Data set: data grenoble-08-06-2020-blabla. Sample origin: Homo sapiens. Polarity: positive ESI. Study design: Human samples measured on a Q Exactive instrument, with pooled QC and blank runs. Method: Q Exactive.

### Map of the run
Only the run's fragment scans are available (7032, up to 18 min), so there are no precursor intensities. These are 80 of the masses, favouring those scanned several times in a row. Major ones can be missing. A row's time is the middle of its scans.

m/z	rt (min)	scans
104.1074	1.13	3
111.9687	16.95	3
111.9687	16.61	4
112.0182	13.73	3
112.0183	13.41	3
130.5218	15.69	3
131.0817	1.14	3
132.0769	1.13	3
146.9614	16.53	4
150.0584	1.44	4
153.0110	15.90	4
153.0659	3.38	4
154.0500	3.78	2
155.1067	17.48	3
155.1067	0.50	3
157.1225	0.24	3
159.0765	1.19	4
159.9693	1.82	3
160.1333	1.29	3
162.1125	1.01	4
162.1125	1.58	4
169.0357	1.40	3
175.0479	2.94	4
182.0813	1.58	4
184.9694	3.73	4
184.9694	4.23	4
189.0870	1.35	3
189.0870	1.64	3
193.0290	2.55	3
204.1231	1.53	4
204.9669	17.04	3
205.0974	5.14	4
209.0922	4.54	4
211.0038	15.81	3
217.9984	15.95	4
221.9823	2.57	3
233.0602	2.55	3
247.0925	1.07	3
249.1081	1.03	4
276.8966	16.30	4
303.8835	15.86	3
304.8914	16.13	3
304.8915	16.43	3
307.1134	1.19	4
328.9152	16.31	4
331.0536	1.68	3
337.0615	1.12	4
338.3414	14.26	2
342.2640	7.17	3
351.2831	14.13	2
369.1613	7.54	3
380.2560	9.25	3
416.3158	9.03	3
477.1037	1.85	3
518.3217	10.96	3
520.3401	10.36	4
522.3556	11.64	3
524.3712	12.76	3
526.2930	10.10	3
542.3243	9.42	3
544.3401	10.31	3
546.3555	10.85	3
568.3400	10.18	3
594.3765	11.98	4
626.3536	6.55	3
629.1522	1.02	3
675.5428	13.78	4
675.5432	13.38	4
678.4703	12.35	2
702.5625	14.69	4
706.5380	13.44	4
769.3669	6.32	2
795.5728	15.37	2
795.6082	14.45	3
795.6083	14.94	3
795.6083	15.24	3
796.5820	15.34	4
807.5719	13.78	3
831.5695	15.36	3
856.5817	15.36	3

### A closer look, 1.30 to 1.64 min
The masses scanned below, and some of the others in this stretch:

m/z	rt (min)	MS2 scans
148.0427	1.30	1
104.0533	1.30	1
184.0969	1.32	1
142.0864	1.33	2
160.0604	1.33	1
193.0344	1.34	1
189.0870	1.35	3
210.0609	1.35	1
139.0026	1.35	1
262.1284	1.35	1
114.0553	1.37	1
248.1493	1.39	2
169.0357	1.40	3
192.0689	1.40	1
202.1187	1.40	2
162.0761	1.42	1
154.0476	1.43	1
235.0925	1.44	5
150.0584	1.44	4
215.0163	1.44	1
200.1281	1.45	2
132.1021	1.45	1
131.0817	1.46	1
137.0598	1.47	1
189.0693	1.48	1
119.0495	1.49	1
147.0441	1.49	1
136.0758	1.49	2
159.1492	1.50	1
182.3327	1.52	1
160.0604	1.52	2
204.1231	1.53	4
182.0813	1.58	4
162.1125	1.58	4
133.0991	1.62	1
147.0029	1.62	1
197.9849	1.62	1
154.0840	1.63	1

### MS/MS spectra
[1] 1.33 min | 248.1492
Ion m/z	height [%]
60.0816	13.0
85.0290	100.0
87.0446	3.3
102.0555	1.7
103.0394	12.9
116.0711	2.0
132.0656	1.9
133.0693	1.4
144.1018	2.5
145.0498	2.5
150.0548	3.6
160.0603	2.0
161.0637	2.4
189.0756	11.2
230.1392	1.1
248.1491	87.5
CAR 4:0;O, C11H21NO5, [M+H]+ (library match). Only the carbons, unsaturation and extra oxygens of the chain are known.
Peak assignments: 248.1491 precursor | 189.0756 C8H13O5+ loss of C3H9N | 144.1018 C7H14NO2+ loss of C4H8O3 | 103.0394 C4H7O3+ loss of C7H15NO2 | 85.0290 C4H5O2+ loss of C7H17NO3 | 60.0816 C3H10N+ loss of C8H12O5

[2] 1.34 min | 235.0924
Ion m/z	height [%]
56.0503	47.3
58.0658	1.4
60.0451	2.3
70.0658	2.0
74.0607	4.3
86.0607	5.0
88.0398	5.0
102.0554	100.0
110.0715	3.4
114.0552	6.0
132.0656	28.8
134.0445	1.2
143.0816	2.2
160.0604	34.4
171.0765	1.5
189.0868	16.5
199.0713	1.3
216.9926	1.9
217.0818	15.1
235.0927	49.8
Likely Ethylenediaminetriacetic acid, O=C(O)CNCCN(CC(=O)O)CC(=O)O (C8H14N2O6, [M+H]+).
Ranked candidates for C8H14N2O6 [M+H]+: Ethylenediaminetriacetic acid, O=C(O)CNCCN(CC(=O)O)CC(=O)O (0.71) | not listed (0.29)
Peak assignments: 235.0927 precursor | 217.0818 C8H13N2O5+ loss of H2O | 189.0868 C7H13N2O4+ loss of CH2O2 | 160.0604 C6H10NO4+ (*CCN(CC(=O)O)CC(=O)O) | 132.0656 C5H10NO3+ loss of C3H5NO3 | 114.0552 C5H8NO2+ loss of C3H7NO4 | 102.0554 C4H8NO2+ (*CCNCC(=O)O) | 88.0398 C3H6NO2+ loss of C5H9NO4 | 86.0607 C4H8NO+ loss of C4H7NO5 | 74.0607 C3H8NO+ loss of C5H7NO5 | 56.0503 C3H6N+ loss of C5H9NO6

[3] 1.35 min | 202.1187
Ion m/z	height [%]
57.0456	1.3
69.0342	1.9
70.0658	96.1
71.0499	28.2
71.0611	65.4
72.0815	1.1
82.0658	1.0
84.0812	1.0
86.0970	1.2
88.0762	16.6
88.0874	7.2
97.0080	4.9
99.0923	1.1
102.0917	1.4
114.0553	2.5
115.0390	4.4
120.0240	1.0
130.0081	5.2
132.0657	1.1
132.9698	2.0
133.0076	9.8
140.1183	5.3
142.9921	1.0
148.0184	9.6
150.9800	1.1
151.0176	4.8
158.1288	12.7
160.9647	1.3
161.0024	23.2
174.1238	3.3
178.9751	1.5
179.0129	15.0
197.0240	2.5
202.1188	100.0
C8H15N3O3, [M+H]+: 2-Oxo-5-(3,3-dimethylguanidine-1-yl)pentanoic acid or an isomer (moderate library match). CN(C)C(=N)NCCCC(=O)C(=O)O.
Peak assignments: 202.1188 precursor | 174.1238 C7H16N3O2+ loss of CO | 158.1288 C7H16N3O+ loss of CO2 | 140.1183 C7H14N3+ loss of CH2O3 | 115.0390 C5H7O3+ loss of C3H9N3 | 114.0553 C5H8NO2+ loss of C3H8N2O | 88.0874 C3H10N3+ loss of C5H6O3 | 71.0611 C3H7N2+ loss of C5H9NO3 | 70.0658 C4H8N+ loss of C4H8N2O3 | 69.0342 C4H5O+ loss of C4H11N3O2

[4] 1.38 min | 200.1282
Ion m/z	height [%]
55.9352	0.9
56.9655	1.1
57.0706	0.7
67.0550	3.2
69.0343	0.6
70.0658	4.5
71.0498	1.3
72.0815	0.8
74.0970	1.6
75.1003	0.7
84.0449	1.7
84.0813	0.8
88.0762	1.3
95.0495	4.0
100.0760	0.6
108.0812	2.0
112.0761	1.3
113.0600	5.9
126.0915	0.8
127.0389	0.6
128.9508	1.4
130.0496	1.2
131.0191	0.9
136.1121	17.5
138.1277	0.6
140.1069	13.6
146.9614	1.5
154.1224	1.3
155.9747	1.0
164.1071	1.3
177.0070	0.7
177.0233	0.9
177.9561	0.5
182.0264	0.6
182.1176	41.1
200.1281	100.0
C10H18NO3+; most likely C10H17NO3 as [M+H]+. No structure assigned.
Peak assignments: 200.1281 precursor | 182.1176 C10H16NO2+ loss of H2O | 140.1069 C8H14NO+ loss of C2H4O2 | 136.1121 C9H14N+ loss of CH2O2 + H2O | 113.0600 C6H9O2+ loss of C4H9NO | 108.0812 C7H10N+ loss of C3H8O3 | 95.0495 C6H7O+ loss of C4H11NO2 | 84.0449 C4H6NO+ loss of C6H12O2 | 74.0970 C4H12N+ loss of C6H6O3 | 70.0658 C4H8N+ loss of C6H10O3 | 67.0550 C5H7+ loss of C5H11NO3

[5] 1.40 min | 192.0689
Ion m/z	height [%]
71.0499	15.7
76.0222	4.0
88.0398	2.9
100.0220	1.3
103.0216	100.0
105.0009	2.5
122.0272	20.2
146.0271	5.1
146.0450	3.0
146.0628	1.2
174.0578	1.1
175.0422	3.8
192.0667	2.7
C7H14NO3S+; most likely C7H13NO3S as [M+H]+. No structure assigned.
Ranked candidates for C7H13NO3S [M+H]+: CC(=O)CCSCC(N)C(=O)O (in silico) (0.18) | 2-(4-hydroxybut-2-enylamino)-3-sulfanylpropanoic acid, O=C(O)C(CS)NCC=CCO (0.06) | 2-amino-3-(4-oxobutan-2-ylsulfanyl)propanoic acid, CC(CC=O)SCC(N)C(=O)O (0.04) | not listed (0.72)
Peak assignments: 146.0271 C5H8NO2S+ loss of C2H6O | 122.0272 C3H8NO2S+ loss of C4H6O | 103.0216 C4H7OS+ loss of C3H7NO2 | 76.0222 C2H6NS+ loss of C5H8O3 | 71.0499 C4H7O+ loss of C3H7NO2S

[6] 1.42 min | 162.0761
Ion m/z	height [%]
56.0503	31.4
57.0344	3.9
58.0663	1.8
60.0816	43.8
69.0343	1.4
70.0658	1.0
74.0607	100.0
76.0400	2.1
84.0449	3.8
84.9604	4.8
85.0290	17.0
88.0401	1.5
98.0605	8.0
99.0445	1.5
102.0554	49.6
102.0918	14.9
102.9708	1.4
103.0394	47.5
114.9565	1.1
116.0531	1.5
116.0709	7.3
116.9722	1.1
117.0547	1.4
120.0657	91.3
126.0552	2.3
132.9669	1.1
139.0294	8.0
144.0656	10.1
C6H12NO4+; most likely C6H11NO4 as [M+H]+. No structure assigned.
Ranked candidates for C6H11NO4 [M+H]+: N-acetyl-threonine, CC(=O)NC(C(=O)O)C(C)O (0.16) | not listed (0.84)
Peak assignments: 144.0656 C6H10NO3+ loss of H2O | 120.0657 C4H10NO3+ loss of C2H2O | 116.0709 C5H10NO2+ loss of CH2O2 | 103.0394 C4H7O3+ loss of C2H5NO | 102.0554 C4H8NO2+ loss of C2H4O2 | 98.0605 C5H8NO+ loss of CH2O2 + H2O | 85.0290 C4H5O2+ loss of C2H7NO2 | 74.0607 C3H8NO+ loss of C3H4O3 | 60.0816 C3H10N+ loss of C3H2O4 | 56.0503 C3H6N+ loss of C3H6O4

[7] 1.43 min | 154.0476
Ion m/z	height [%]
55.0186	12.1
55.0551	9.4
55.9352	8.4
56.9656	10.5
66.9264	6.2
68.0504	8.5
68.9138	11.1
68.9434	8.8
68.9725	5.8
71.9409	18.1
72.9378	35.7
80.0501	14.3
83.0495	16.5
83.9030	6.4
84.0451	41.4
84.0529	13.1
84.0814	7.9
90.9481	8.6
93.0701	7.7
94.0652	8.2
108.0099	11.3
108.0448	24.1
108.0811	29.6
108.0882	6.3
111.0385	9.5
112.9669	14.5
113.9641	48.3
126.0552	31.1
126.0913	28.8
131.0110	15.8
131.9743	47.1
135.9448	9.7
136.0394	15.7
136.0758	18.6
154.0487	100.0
The ion is C5H9NNaO3+. Another ion of the same compound would help confirm this.

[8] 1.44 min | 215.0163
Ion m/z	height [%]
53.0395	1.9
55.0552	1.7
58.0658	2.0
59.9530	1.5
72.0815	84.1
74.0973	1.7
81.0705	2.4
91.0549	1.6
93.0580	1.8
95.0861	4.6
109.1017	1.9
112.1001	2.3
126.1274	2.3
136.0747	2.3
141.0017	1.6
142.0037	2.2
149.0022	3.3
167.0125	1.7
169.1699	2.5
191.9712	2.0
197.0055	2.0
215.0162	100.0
Best ion formula, uncertain: C6H8NaO7+. Another ion of the same compound would help confirm this.

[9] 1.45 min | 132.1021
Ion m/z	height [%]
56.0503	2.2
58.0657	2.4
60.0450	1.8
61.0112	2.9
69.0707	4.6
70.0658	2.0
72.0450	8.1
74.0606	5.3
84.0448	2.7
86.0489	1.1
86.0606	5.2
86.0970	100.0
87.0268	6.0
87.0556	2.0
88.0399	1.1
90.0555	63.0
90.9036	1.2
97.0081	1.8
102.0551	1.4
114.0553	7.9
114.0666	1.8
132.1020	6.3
Tentatively Leucine, CC(C)CC(N)C(=O)O or a related isomer (C6H13NO2, [M+H]+).
Peak assignments: 132.1020 precursor | 90.0555 C3H8NO2+ loss of C3H6 | 86.0970 C5H12N+ loss of CH2O2 | 86.0606 C4H8NO+ loss of C2H6O | 74.0606 C3H8NO+ loss of C3H6O | 72.0450 C3H6NO+ loss of C3H8O | 69.0707 C5H9+ loss of CH5NO2

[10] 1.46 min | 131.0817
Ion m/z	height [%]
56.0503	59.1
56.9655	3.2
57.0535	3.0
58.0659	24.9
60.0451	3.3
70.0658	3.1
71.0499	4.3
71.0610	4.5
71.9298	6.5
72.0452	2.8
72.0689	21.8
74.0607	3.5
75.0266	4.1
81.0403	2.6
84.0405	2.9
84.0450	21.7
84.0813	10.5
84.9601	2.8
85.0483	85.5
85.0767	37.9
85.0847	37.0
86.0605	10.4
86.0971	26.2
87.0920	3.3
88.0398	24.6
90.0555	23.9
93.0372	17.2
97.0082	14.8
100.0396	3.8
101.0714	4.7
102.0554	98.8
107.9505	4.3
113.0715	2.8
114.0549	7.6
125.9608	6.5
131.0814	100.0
The ion is C5H11N2O2+.
Peak assignments: 131.0814 precursor | 114.0549 C5H8NO2+ loss of NH3 | 102.0554 C4H8NO2+ loss of CH3N | 101.0714 C4H9N2O+ loss of CH2O | 90.0555 C3H8NO2+ loss of C2H3N | 88.0398 C3H6NO2+ loss of C2H5N | 86.0605 C4H8NO+ loss of CH3NO | 85.0767 C4H9N2+ loss of CH2O2 | 84.0450 C4H6NO+ loss of CH5NO | 71.0610 C3H7N2+ loss of C2H4O2 | 71.0499 C4H7O+ loss of CH4N2O | 58.0659 C3H8N+ loss of C2H3NO2 | 56.0503 C3H6N+ loss of C2H5NO2

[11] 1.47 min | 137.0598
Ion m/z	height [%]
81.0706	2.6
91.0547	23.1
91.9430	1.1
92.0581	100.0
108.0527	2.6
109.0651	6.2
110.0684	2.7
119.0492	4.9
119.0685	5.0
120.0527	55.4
C8H9O2+; most likely C8H8O2 as [M+H]+. No structure assigned. Some main peaks are unassigned, so the spectrum may be mixed.

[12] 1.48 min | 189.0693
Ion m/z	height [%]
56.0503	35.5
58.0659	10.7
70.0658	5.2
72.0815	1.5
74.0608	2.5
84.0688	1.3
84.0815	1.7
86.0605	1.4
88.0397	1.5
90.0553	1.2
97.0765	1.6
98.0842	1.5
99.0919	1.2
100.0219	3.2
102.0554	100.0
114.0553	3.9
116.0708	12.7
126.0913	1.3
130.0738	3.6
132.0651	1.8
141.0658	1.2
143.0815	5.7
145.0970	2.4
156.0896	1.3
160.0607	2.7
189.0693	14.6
Best ion formula, uncertain: C7H13N2O2S+. Another ion of the same compound would help confirm this.
Peak assignments: 189.0693 precursor | 143.0815 C6H11N2O2+ loss of CH2S | 116.0708 C5H10NO2+ loss of C2H3NS | 102.0554 C4H8NO2+ loss of C3H5NS | 70.0658 C4H8N+ loss of C3H5NO2S | 58.0659 C3H8N+ loss of C4H5NO2S | 56.0503 C3H6N+ loss of C4H7NO2S

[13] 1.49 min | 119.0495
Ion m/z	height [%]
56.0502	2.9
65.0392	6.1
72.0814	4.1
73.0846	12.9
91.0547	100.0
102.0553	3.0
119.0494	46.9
Elutes with scan 11, and the two masses fit one molecule, C8H8O2, as [M+H]+ there and [M+H-H2O]+ here. The ion is then C8H7O+.
Peak assignments: 119.0494 precursor | 91.0547 C7H7+ loss of CO | 65.0392 C5H5+ loss of C3H2O

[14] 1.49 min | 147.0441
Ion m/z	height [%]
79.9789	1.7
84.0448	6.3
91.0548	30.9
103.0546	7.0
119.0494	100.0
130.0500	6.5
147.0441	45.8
The ion is C9H7O2+. Possibly formed in the source.
Peak assignments: 147.0441 precursor | 119.0494 C8H7O+ loss of CO | 103.0546 C8H7+ loss of CO2 | 91.0548 C7H7+ loss of C2O2

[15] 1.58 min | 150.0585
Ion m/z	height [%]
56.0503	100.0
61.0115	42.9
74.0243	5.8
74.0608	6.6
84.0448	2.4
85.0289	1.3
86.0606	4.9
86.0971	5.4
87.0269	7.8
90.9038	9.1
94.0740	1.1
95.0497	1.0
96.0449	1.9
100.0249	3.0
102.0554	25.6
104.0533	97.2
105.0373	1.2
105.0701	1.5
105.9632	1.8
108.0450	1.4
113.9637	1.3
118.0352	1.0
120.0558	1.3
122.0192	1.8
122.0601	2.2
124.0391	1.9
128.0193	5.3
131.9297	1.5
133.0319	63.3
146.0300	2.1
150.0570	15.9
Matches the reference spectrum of Methionine. Formula C5H11NO2S, ion [M+H]+, structure CSCCC(N)C(=O)O.
Peak assignments: 133.0319 C5H9O2S+ loss of NH3 | 105.0373 C4H9OS+ loss of CH3NO | 104.0533 C4H10NS+ loss of CH2O2 | 102.0554 C4H8NO2+ loss of CH4S | 87.0269 C4H7S+ loss of CH5NO2 | 85.0289 C4H5O2+ | 84.0448 C4H6NO+ | 74.0608 C3H8NO+ loss of C2H4OS | 74.0243 C2H4NO2+ loss of C3H8S | 61.0115 C2H5S+ loss of C3H7NO2 | 56.0503 C3H6N+ loss of C2H6O2S

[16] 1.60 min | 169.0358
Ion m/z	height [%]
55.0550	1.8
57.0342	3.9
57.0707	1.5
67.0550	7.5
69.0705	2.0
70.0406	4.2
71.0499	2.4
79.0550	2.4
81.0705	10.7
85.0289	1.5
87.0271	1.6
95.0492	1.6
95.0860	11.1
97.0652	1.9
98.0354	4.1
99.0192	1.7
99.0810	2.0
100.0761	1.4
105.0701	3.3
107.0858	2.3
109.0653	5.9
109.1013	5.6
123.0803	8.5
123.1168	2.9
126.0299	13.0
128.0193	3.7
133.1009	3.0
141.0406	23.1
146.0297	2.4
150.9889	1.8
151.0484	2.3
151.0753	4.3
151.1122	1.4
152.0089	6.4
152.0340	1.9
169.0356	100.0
[M+H]+ of C5H4N4O3; best candidate, uncertain: Uric acid, O=c1[nH]c(=O)c2[nH]c(O)nc2[nH]1.

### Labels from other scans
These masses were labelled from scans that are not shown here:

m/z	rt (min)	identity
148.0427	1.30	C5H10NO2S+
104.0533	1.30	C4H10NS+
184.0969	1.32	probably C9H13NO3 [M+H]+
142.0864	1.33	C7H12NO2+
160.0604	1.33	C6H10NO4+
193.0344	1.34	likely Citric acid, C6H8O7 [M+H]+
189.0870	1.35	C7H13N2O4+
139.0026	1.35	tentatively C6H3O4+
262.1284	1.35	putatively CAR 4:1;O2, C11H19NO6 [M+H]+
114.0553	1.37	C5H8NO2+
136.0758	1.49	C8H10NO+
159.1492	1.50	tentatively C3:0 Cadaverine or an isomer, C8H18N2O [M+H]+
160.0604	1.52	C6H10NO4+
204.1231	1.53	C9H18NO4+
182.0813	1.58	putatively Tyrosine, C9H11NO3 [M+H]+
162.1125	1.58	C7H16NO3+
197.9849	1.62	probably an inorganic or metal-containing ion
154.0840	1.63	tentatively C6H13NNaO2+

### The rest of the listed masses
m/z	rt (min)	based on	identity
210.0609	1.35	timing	probably [M+NH4]+ of the molecule that gives 193.0344 (likely Citric acid)
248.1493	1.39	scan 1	putatively CAR 4:0;O, C11H21NO5 [M+H]+
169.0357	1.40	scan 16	tentatively Uric acid, C5H4N4O3 [M+H]+
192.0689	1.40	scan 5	probably C7H13NO3S [M+H]+
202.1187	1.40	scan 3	tentatively 2-Oxo-5-(3,3-dimethylguanidine-1-yl)pentanoic acid or an isomer, C8H15N3O3 [M+H]+
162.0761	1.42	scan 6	probably C6H11NO4 [M+H]+
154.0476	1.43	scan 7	probably C5H9NNaO3+
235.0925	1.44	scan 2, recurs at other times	likely Ethylenediaminetriacetic acid, C8H14N2O6 [M+H]+ (perhaps background, or a peak's tail)
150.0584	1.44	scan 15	putatively Methionine, C5H11NO2S [M+H]+
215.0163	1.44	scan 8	tentatively C6H8NaO7+
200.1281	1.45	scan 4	probably C10H17NO3 [M+H]+
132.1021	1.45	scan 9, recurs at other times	tentatively Leucine or an isomer, C6H13NO2 [M+H]+ (perhaps background, or a peak's tail)
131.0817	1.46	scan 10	C5H11N2O2+
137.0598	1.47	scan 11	probably C8H8O2 [M+H]+ (the spectrum may be mixed)
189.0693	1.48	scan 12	tentatively C7H13N2O2S+
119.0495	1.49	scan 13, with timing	probably [M+H-H2O]+ of the molecule that gives 137.0598 (C8H8O2)
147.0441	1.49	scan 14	C9H7O2+
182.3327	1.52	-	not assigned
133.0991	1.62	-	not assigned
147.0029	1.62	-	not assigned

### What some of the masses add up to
- At 1.34 min, 2 masses probably come from one molecule, likely Citric acid (C6H8O7): 193.0344 [M+H]+ and 210.0609 [M+NH4]+.
- At 1.47 min, 2 masses probably come from one molecule, C8H8O2: 137.0598 [M+H]+ and 119.0495 [M+H-H2O]+.